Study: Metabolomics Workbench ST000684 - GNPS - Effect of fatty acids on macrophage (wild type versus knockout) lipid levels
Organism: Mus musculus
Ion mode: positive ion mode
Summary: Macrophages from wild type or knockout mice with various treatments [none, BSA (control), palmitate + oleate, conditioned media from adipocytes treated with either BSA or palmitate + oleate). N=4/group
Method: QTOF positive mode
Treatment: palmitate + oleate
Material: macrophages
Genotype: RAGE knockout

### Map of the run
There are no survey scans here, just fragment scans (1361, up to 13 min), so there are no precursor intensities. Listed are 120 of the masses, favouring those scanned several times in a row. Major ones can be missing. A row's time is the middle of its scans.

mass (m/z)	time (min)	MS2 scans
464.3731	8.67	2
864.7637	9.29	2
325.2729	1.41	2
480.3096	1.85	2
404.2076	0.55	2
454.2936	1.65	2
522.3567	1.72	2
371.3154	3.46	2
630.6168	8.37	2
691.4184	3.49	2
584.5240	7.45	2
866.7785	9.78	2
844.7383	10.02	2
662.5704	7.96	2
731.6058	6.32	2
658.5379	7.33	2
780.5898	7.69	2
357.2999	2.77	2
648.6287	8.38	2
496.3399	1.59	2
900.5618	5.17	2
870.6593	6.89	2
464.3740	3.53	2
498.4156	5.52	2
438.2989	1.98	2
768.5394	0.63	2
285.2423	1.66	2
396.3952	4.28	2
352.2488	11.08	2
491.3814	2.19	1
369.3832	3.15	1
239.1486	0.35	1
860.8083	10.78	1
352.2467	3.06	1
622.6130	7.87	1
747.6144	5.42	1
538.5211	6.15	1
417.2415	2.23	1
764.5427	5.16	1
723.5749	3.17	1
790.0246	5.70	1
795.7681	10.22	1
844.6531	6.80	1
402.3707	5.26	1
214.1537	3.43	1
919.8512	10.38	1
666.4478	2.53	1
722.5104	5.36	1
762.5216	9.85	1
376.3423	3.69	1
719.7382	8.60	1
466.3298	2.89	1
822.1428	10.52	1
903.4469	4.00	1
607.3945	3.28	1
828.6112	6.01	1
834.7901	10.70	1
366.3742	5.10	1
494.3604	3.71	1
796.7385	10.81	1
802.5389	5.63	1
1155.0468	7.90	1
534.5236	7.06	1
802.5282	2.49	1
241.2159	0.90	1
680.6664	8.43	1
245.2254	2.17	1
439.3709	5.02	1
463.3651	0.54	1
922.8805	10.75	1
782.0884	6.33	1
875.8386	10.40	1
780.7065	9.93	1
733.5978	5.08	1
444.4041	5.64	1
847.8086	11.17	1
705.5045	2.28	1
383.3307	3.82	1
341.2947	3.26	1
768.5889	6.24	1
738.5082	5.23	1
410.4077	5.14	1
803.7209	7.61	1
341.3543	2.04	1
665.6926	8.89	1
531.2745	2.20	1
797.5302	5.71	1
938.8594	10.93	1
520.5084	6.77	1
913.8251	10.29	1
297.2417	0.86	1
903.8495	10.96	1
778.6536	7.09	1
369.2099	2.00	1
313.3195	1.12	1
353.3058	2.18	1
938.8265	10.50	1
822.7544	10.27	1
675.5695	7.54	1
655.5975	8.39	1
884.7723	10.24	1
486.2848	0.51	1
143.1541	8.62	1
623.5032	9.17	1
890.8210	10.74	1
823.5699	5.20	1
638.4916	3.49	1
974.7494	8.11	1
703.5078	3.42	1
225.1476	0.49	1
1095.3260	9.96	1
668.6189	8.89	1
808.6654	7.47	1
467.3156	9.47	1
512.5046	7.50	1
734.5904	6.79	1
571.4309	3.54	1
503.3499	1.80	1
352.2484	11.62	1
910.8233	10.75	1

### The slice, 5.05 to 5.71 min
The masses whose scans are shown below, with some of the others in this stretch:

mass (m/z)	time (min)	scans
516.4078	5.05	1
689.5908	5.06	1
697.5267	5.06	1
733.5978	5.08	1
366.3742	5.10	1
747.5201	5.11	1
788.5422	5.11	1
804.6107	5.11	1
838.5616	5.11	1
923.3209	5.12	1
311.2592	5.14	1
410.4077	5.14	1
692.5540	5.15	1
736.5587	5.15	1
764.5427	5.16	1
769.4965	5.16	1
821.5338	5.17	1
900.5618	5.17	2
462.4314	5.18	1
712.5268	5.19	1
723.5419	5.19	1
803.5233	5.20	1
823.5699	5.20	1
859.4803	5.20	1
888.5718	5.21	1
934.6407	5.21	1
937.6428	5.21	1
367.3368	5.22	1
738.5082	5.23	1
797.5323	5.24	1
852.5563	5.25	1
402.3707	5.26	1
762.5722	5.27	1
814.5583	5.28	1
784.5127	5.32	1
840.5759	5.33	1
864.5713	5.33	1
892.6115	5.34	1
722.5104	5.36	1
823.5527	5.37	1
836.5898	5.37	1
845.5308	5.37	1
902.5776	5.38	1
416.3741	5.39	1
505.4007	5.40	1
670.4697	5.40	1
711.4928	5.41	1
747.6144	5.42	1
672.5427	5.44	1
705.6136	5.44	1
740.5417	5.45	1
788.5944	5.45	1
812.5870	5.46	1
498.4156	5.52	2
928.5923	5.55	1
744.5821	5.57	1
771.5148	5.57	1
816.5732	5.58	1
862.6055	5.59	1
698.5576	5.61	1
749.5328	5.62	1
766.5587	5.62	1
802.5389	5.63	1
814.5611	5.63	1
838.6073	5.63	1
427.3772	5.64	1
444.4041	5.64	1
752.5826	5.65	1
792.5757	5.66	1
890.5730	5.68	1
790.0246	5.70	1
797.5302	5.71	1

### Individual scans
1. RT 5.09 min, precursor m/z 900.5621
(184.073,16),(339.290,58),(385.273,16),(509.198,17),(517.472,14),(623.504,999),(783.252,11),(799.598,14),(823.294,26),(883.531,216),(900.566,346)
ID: Lipid: PI 38:6 (C47H79O13P, [M+NH4]+). Only the total of carbons and double bonds is known.
Fragment ions: m/z 339.290 C21H39O3+; m/z 883.531 C47H80O13P+ (loss of NH3); m/z 900.566 C47H83NO13P+ (precursor)

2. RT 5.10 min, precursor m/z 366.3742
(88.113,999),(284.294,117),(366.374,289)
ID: Likely formula C24H47NO ([M+H]+, ion C24H48NO+). This scan alone may not settle the call. Confidence 0.75.
Fragment ions: m/z 88.113 C5H14N+; m/z 284.294 C18H38NO+ (loss of C6H10); m/z 366.374 C24H48NO+ (precursor)
Ranked candidates for C24H47NO [M+H]+: N-pentylnonadec-9-enamide, CCCCCCCCCC=CCCCCCCCC(=O)NCCCCC, p=13%; other, p=87%

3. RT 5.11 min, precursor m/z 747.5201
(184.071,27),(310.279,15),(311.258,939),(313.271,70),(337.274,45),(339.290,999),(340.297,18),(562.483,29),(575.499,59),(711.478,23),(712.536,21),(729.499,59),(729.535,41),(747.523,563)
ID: Not annotated.

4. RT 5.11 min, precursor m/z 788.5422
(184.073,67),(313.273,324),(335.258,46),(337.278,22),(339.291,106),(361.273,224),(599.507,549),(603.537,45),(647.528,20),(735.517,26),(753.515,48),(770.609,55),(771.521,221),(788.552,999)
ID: PG 36:4, C42H75O10P, [M+NH4]+; phosphatidylglycerol (or its isomer BMP) by its class-specific fragments. Only the total of carbons and double bonds is known.
Fragment ions: m/z 313.273 C19H37O3+; m/z 335.258 C21H35O3+; m/z 361.273 C23H37O3+; m/z 599.507 C39H67O4+; m/z 603.537 C39H71O4+; m/z 735.517 C39H76O10P+ (loss of C3H3N); m/z 771.521 C42H76O10P+ (loss of NH3); m/z 788.552 C42H79NO10P+ (precursor)

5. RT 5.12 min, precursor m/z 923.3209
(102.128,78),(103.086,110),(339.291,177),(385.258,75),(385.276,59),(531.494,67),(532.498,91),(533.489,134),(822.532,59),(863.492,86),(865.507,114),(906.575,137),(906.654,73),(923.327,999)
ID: Fragments with one fitting formula: 103.086 C4H11N2O+, 102.128 C6H16N+.

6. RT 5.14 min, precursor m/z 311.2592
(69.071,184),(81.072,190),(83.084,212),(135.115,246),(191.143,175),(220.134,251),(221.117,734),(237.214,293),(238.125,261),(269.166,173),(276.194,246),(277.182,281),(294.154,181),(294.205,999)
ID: No confident match or formula.

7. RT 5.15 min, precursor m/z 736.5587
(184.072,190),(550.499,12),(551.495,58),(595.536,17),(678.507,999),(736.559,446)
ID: Ion formula probably C44H71N7NaO+. This scan alone may not settle the call. Confidence 0.78.
Fragment ions: m/z 551.495 C37H63N2O+; m/z 678.507 C42H65N5NaO+ (loss of C2H6N2); m/z 736.559 C44H71N7NaO+ (precursor)

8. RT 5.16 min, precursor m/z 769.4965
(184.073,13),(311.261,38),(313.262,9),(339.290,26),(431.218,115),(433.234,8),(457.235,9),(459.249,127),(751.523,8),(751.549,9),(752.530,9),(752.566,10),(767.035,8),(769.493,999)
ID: Likely formula C40H75O10P ([M+Na]+, ion C40H75NaO10P+). Confidence 0.88.
Fragment ions: m/z 339.290 C21H39O3+; m/z 769.493 C40H75NaO10P+ (precursor)

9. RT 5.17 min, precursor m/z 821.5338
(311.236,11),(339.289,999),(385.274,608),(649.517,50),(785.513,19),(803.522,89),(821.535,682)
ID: Ion formula probably C46H78O10P+.
Fragment ions: m/z 339.289 C21H39O3+; m/z 385.274 C25H37O3+; m/z 803.522 C46H76O9P+ (loss of H2O); m/z 821.535 C46H78O10P+ (precursor)

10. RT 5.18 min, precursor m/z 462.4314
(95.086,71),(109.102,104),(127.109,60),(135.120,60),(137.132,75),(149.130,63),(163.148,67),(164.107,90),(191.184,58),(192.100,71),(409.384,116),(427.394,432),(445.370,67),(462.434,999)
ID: Mass differences fit H2O + NH3 to 427.394. Ranked ion formulas (unconfirmed): C30H56NO2+ 0.73. If right, neutral C30H55NO2, [M+H]+. Under C30H56NO2+: assigned product ions: 427.394 C30H51O+, 409.384 C30H49+, 164.107 C10H14NO+, 163.148 C12H19+, 137.132 C10H17+, 109.102 C8H13+, 95.086 C7H11+.

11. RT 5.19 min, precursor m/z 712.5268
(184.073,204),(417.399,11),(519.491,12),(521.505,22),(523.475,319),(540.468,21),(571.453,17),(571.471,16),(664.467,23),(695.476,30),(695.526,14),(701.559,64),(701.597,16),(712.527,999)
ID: Level 3: PC O-32:4 | C40H74NO7P | [M+H]+.
Fragment ions: m/z 184.073 C5H15NO4P+; m/z 521.505 C38H65+; m/z 571.471 C37H63O4+; m/z 664.467 C38H67NO6P+; m/z 712.527 C40H75NO7P+ (precursor)

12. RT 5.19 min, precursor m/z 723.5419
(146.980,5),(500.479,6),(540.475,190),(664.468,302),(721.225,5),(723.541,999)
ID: Tentatively the lipid SM 34:2;O2 (C39H77N2O6P, [M+Na]+). Confidence 0.55.
Fragment ions: m/z 664.468 C36H68NNaO6P+ (loss of C3H9N); m/z 723.541 C39H77N2NaO6P+ (precursor)

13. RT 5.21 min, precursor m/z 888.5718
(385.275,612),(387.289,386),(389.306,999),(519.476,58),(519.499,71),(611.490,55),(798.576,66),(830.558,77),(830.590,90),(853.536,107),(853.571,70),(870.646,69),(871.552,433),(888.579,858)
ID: Ion formula probably C50H83NO10P+.
Fragment ions: m/z 385.275 C25H37O3+; m/z 387.289 C25H39O3+; m/z 389.306 C25H41O3+; m/z 519.476 C34H63O3+; m/z 611.490 C36H67O7+; m/z 798.576 C48H81NO6P+ (loss of C2H2O4); m/z 853.536 C50H78O9P+ (loss of H2O + NH3); m/z 871.552 C50H80O10P+ (loss of NH3); m/z 888.579 C50H83NO10P+ (precursor)

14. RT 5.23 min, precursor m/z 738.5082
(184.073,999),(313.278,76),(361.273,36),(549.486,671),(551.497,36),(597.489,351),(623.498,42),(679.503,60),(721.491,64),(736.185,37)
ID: The ion is C41H73NO8P+. Confidence 0.97. Class: Glycerophospholipids.
Fragment ions: m/z 184.073 C5H15NO4P+; m/z 549.486 C35H65O4+; m/z 597.489 C39H65O4+; m/z 679.503 C40H72O6P+ (loss of CHNO2)

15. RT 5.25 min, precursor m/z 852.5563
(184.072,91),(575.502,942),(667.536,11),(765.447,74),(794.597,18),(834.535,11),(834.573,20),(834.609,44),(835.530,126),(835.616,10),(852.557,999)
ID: Level 3: PI 34:2 | C43H79O13P | [M+NH4]+. Only the total of carbons and double bonds is known.
Fragment ions: m/z 575.502 C37H67O4+; m/z 835.530 C43H80O13P+ (loss of NH3); m/z 852.557 C43H83NO13P+ (precursor)

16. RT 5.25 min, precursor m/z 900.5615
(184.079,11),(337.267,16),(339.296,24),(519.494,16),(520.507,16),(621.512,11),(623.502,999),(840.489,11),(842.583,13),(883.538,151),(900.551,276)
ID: Level 3: PI 38:6 | C47H79O13P | [M+NH4]+.
Fragment ions: m/z 883.538 C47H80O13P+ (loss of NH3); m/z 900.551 C47H83NO13P+ (precursor)

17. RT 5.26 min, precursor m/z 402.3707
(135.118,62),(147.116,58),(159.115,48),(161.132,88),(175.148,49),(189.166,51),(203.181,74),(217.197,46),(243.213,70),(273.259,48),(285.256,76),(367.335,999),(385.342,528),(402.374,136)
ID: The ion is C27H48NO+. Confidence 1.00.
Fragment ions: m/z 135.118 C10H15+; m/z 147.116 C11H15+; m/z 161.132 C12H17+; m/z 175.148 C13H19+; m/z 203.181 C15H23+; m/z 273.259 C20H33+; m/z 285.256 C21H33+; m/z 367.335 C27H43+ (loss of H2O + NH3); m/z 402.374 C27H48NO+ (precursor)

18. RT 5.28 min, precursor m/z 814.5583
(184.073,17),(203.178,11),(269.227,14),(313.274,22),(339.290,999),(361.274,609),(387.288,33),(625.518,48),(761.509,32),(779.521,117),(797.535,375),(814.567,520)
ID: Mass differences fit NH3 to 797.535, H2O + NH3 to 779.521.

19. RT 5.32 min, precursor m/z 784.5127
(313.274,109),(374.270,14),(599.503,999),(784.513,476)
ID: The ion is C42H75NO10P+. Confidence 1.00.
Fragment ions: m/z 313.274 C19H37O3+; m/z 599.503 C39H67O4+; m/z 784.513 C42H75NO10P+ (precursor)

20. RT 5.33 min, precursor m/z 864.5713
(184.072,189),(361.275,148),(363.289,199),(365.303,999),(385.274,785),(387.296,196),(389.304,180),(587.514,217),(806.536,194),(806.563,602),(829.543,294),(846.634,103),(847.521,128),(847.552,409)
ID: Ion formula probably C48H83NO10P+.
Fragment ions: m/z 361.275 C23H37O3+; m/z 363.289 C23H39O3+; m/z 365.303 C23H41O3+; m/z 389.304 C25H41O3+; m/z 587.514 C35H72O4P+; m/z 806.536 C45H77NO9P+ (loss of C3H6O); m/z 829.543 C48H78O9P+ (loss of H2O + NH3); m/z 847.552 C48H80O10P+ (loss of NH3)

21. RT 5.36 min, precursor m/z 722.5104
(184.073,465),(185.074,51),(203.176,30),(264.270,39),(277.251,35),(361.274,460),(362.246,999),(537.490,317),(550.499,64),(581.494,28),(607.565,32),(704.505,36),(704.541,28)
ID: Ion formula probably C41H73NO7P+.
Fragment ions: m/z 184.073 C5H15NO4P+; m/z 361.274 C23H37O3+

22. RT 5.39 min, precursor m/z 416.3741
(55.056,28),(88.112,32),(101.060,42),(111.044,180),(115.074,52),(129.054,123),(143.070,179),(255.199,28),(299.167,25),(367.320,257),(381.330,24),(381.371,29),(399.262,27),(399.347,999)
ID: Likely formula C24H46O4 ([M+NH4]+, ion C24H50NO4+). Confidence 0.91. Class: Fatty Acyls.
Fragment ions: m/z 101.060 C5H9O2+; m/z 111.044 C6H7O2+; m/z 129.054 C6H9O3+; m/z 143.070 C7H11O3+; m/z 367.320 C23H43O3+; m/z 399.347 C24H47O4+ (loss of NH3)
Ranked candidates for C24H46O4 [M+NH4]+: 6-O-heptadecyl 1-O-methyl hexanedioate, CCCCCCCCCCCCCCCCCOC(=O)CCCCC(=O)OC, p=38%; 6-octadecoxy-6-oxohexanoic acid, CCCCCCCCCCCCCCCCCCOC(=O)CCCCC(=O)O, p=3%; other, p=59%

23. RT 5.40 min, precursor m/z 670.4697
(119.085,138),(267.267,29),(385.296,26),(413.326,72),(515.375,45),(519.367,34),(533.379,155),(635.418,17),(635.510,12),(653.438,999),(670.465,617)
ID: Likely formula C40H60O7 ([M+NH4]+, ion C40H64NO7+). Confidence 0.79.
Fragment ions: m/z 119.085 C9H11+; m/z 413.326 C24H45O5+; m/z 515.375 C32H51O5+; m/z 653.438 C40H61O7+ (loss of NH3); m/z 670.465 C40H64NO7+ (precursor)

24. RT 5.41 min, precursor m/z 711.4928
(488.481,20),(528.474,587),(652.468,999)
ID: Ion formula probably C42H67N2O7+. Another ion of the same compound would help confirm this. Confidence 0.80.
Fragment ions: m/z 652.468 C41H64O6+•

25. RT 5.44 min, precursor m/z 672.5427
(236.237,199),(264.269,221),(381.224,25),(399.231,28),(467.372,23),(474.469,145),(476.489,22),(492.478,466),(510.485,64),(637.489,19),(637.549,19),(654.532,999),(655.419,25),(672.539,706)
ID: Likely the lipid HexCer 32:1;O2 (C38H73NO8, [M+H]+). Confidence 0.78.
Fragment ions: m/z 236.237 C16H30N+; m/z 264.269 C18H34N+; m/z 474.469 C32H60NO+; m/z 492.478 C32H62NO2+; m/z 510.485 C32H64NO3+; m/z 654.532 C38H72NO7+ (loss of H2O); m/z 672.539 C38H74NO8+ (precursor)

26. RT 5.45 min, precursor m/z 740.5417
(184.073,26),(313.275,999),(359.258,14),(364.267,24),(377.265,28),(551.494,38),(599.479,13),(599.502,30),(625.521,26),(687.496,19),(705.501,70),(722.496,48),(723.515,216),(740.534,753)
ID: Mass differences fit NH3 to 723.515. Ranked ion formulas (unconfirmed): C40H74N3O9+ 0.47. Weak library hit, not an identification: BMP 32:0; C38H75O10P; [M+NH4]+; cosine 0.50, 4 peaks.

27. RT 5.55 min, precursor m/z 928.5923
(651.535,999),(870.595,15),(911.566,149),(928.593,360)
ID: Tentatively the lipid PI 40:6 (C49H83O13P, [M+NH4]+). Confidence 0.58.
Fragment ions: m/z 911.566 C49H84O13P+ (loss of NH3); m/z 928.593 C49H87NO13P+ (precursor)

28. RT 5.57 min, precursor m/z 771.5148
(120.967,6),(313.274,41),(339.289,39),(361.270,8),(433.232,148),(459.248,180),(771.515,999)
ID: Ion formula probably C40H77NaO10P+.
Fragment ions: m/z 313.274 C19H37O3+; m/z 361.270 C21H38NaO3+; m/z 771.515 C40H77NaO10P+ (precursor)

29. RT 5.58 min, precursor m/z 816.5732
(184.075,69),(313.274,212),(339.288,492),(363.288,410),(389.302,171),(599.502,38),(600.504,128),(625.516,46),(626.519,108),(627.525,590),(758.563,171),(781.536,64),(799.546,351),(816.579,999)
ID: Likely formula C44H79O10P ([M+NH4]+, ion C44H83NO10P+). Confidence 0.94.
Fragment ions: m/z 184.075 C12H10NO+; m/z 313.274 C19H37O3+; m/z 339.288 C21H39O3+; m/z 363.288 C23H39O3+; m/z 599.502 C39H67O4+; m/z 781.536 C44H78O9P+ (loss of H2O + NH3); m/z 799.546 C44H80O10P+ (loss of NH3); m/z 816.579 C44H83NO10P+ (precursor)

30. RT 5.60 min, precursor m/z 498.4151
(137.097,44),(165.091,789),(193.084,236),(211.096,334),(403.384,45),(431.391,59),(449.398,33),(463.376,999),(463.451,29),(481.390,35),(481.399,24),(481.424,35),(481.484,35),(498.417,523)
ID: Likely formula C29H52O5 ([M+NH4]+, ion C29H56NO5+). Confidence 0.97.
Fragment ions: m/z 165.091 C10H13O2+; m/z 211.096 C11H15O4+; m/z 463.376 C29H51O4+ (loss of H2O + NH3); m/z 498.417 C29H56NO5+ (precursor)

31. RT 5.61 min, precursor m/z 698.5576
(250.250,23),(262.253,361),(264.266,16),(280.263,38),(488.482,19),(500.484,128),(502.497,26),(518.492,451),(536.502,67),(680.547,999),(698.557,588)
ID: Tentatively the lipid HexCer 34:2;O2 (C40H75NO8, [M+H]+). Confidence 0.52.
Fragment ions: m/z 262.253 C18H32N+; m/z 500.484 C34H62NO+; m/z 518.492 C34H64NO2+; m/z 536.502 C34H66NO3+; m/z 680.547 C40H74NO7+ (loss of H2O); m/z 698.557 C40H76NO8+ (precursor)

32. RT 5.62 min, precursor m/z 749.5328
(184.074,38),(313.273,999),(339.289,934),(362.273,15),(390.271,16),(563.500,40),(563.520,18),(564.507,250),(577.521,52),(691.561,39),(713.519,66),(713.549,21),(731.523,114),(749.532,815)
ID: Likely formula C40H77O10P ([M+H]+, ion C40H78O10P+). Confidence 0.96.
Fragment ions: m/z 313.273 C19H37O3+; m/z 339.289 C21H39O3+; m/z 577.521 C37H69O4+; m/z 731.523 C40H76O9P+ (loss of H2O); m/z 749.532 C40H78O10P+ (precursor)

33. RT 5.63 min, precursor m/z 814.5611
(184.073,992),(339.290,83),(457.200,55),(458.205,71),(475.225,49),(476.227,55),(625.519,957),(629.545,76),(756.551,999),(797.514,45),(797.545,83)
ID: The ion is C44H81NO10P+. Confidence 0.93. Class: Glycerophospholipids.
Fragment ions: m/z 184.073 C5H15NO4P+; m/z 339.290 C21H39O3+; m/z 457.200 C22H34O8P+; m/z 756.551 C42H79NO8P+ (loss of C2H2O2)

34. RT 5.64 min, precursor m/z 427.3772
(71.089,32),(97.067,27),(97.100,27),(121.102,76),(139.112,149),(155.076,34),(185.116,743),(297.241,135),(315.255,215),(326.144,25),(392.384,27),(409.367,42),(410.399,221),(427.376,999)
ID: Likely formula C26H50O4 ([M+H]+, ion C26H51O4+). Confidence 0.97. Class: Fatty Acyls.
Fragment ions: m/z 121.102 C9H13+; m/z 139.112 C9H15O+; m/z 185.116 C10H17O3+; m/z 297.241 C18H33O3+; m/z 315.255 C18H35O4+; m/z 409.367 C26H49O3+ (loss of H2O); m/z 427.376 C26H51O4+ (precursor)

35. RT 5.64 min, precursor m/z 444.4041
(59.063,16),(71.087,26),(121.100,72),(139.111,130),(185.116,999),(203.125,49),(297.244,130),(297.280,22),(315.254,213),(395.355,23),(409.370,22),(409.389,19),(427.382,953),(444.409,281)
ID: Comes out with scan 34, and together they fit one molecule, C26H50O4, as [M+H]+ there and [M+NH4]+ here. That would make the ion C26H54NO4+.
Fragment ions: m/z 121.100 C9H13+; m/z 139.111 C9H15O+; m/z 185.116 C10H17O3+; m/z 315.254 C18H35O4+; m/z 444.409 C26H54NO4+ (precursor)

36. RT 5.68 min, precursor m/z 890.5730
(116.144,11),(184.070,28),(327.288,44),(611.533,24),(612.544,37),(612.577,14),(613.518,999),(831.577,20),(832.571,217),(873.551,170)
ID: The ion is C46H85NO13P+. Confidence 0.98.
Fragment ions: m/z 327.288 C20H39O3+; m/z 613.518 C40H69O4+; m/z 832.571 C44H83NO11P+ (loss of C2H2O2); m/z 873.551 C46H82O13P+ (loss of NH3)

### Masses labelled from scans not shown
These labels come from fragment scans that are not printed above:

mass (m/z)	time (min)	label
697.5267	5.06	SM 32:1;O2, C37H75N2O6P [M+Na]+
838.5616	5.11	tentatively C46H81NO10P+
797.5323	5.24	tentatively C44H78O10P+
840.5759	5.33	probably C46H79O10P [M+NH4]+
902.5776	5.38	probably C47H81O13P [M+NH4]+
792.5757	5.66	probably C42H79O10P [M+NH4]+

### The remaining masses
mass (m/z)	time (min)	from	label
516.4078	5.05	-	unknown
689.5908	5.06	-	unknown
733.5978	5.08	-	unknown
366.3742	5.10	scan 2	probably C24H47NO [M+H]+
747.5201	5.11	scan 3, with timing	probably [M+H]+ of the molecule that gives 769.4965 (C40H75O10P)
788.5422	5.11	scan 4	PG 36:4 or its isomer BMP, C42H75O10P [M+NH4]+
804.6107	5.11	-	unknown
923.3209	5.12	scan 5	unknown
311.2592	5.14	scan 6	unknown
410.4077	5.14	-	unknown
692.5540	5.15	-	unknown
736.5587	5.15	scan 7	tentatively C44H71N7NaO+
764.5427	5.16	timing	probably [M+NH4]+ of the molecule that gives 769.4965 (C40H75O10P)
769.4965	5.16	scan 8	probably C40H75O10P [M+Na]+
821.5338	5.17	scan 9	tentatively C46H78O10P+
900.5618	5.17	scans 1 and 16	PI 38:6, C47H79O13P [M+NH4]+
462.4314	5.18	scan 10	unknown
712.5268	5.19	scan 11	PC O-32:4, C40H74NO7P [M+H]+
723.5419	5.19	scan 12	tentatively SM 34:2;O2, C39H77N2O6P [M+Na]+
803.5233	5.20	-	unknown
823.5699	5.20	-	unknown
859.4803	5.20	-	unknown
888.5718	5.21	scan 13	tentatively C50H83NO10P+
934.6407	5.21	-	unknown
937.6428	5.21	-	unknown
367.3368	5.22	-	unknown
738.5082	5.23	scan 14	C41H73NO8P+
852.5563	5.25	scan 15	PI 34:2, C43H79O13P [M+NH4]+
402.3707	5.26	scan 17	C27H48NO+
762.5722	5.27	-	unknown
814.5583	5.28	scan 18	unknown
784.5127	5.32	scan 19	C42H75NO10P+
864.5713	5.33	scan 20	tentatively C48H83NO10P+
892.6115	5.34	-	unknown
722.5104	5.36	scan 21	tentatively C41H73NO7P+
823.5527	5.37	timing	probably [M+H]+ of the molecule that gives 840.5759 (C46H79O10P)
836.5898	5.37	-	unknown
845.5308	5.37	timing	probably [M+Na]+ of the molecule that gives 840.5759 (C46H79O10P)
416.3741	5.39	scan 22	probably C24H46O4 [M+NH4]+
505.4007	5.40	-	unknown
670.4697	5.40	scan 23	probably C40H60O7 [M+NH4]+
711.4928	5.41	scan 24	tentatively C42H67N2O7+
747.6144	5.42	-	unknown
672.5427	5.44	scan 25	likely HexCer 32:1;O2, C38H73NO8 [M+H]+
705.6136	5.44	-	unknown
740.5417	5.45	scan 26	unknown
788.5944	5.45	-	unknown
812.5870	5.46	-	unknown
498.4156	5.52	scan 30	probably C29H52O5 [M+NH4]+
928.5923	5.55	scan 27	tentatively PI 40:6, C49H83O13P [M+NH4]+
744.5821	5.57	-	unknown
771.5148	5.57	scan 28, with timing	probably [M+Na]+ of the molecule that gives 749.5328 (C40H77O10P)
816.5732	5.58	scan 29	probably C44H79O10P [M+NH4]+
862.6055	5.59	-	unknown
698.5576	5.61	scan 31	tentatively HexCer 34:2;O2, C40H75NO8 [M+H]+
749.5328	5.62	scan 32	probably C40H77O10P [M+H]+
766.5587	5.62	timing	probably [M+NH4]+ of the molecule that gives 749.5328 (C40H77O10P)
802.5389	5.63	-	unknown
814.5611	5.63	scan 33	C44H81NO10P+
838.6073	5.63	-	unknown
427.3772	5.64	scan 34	probably C26H50O4 [M+H]+
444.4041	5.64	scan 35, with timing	probably [M+NH4]+ of the molecule that gives 427.3772 (C26H50O4)
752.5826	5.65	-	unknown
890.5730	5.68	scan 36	C46H85NO13P+
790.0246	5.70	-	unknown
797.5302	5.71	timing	probably [M+Na]+ of the molecule that gives 792.5757 (C42H79O10P)

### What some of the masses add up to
- At 5.16 min, 3 masses probably come from one molecule, C40H75O10P: 769.4965 [M+Na]+, 747.5201 [M+H]+ and 764.5427 [M+NH4]+.
- At 5.33 min, 3 masses probably come from one molecule, C46H79O10P: 840.5759 [M+NH4]+, 823.5527 [M+H]+ and 845.5308 [M+Na]+.
- At 5.62 min, 3 masses probably come from one molecule, C40H77O10P: 749.5328 [M+H]+, 771.5148 [M+Na]+ and 766.5587 [M+NH4]+.
- At 5.64 min, 2 masses probably come from one molecule, C26H50O4: 427.3772 [M+H]+ and 444.4041 [M+NH4]+.
- At 5.66 min, 2 masses probably come from one molecule, C42H79O10P: 792.5757 [M+NH4]+ and 797.5302 [M+Na]+.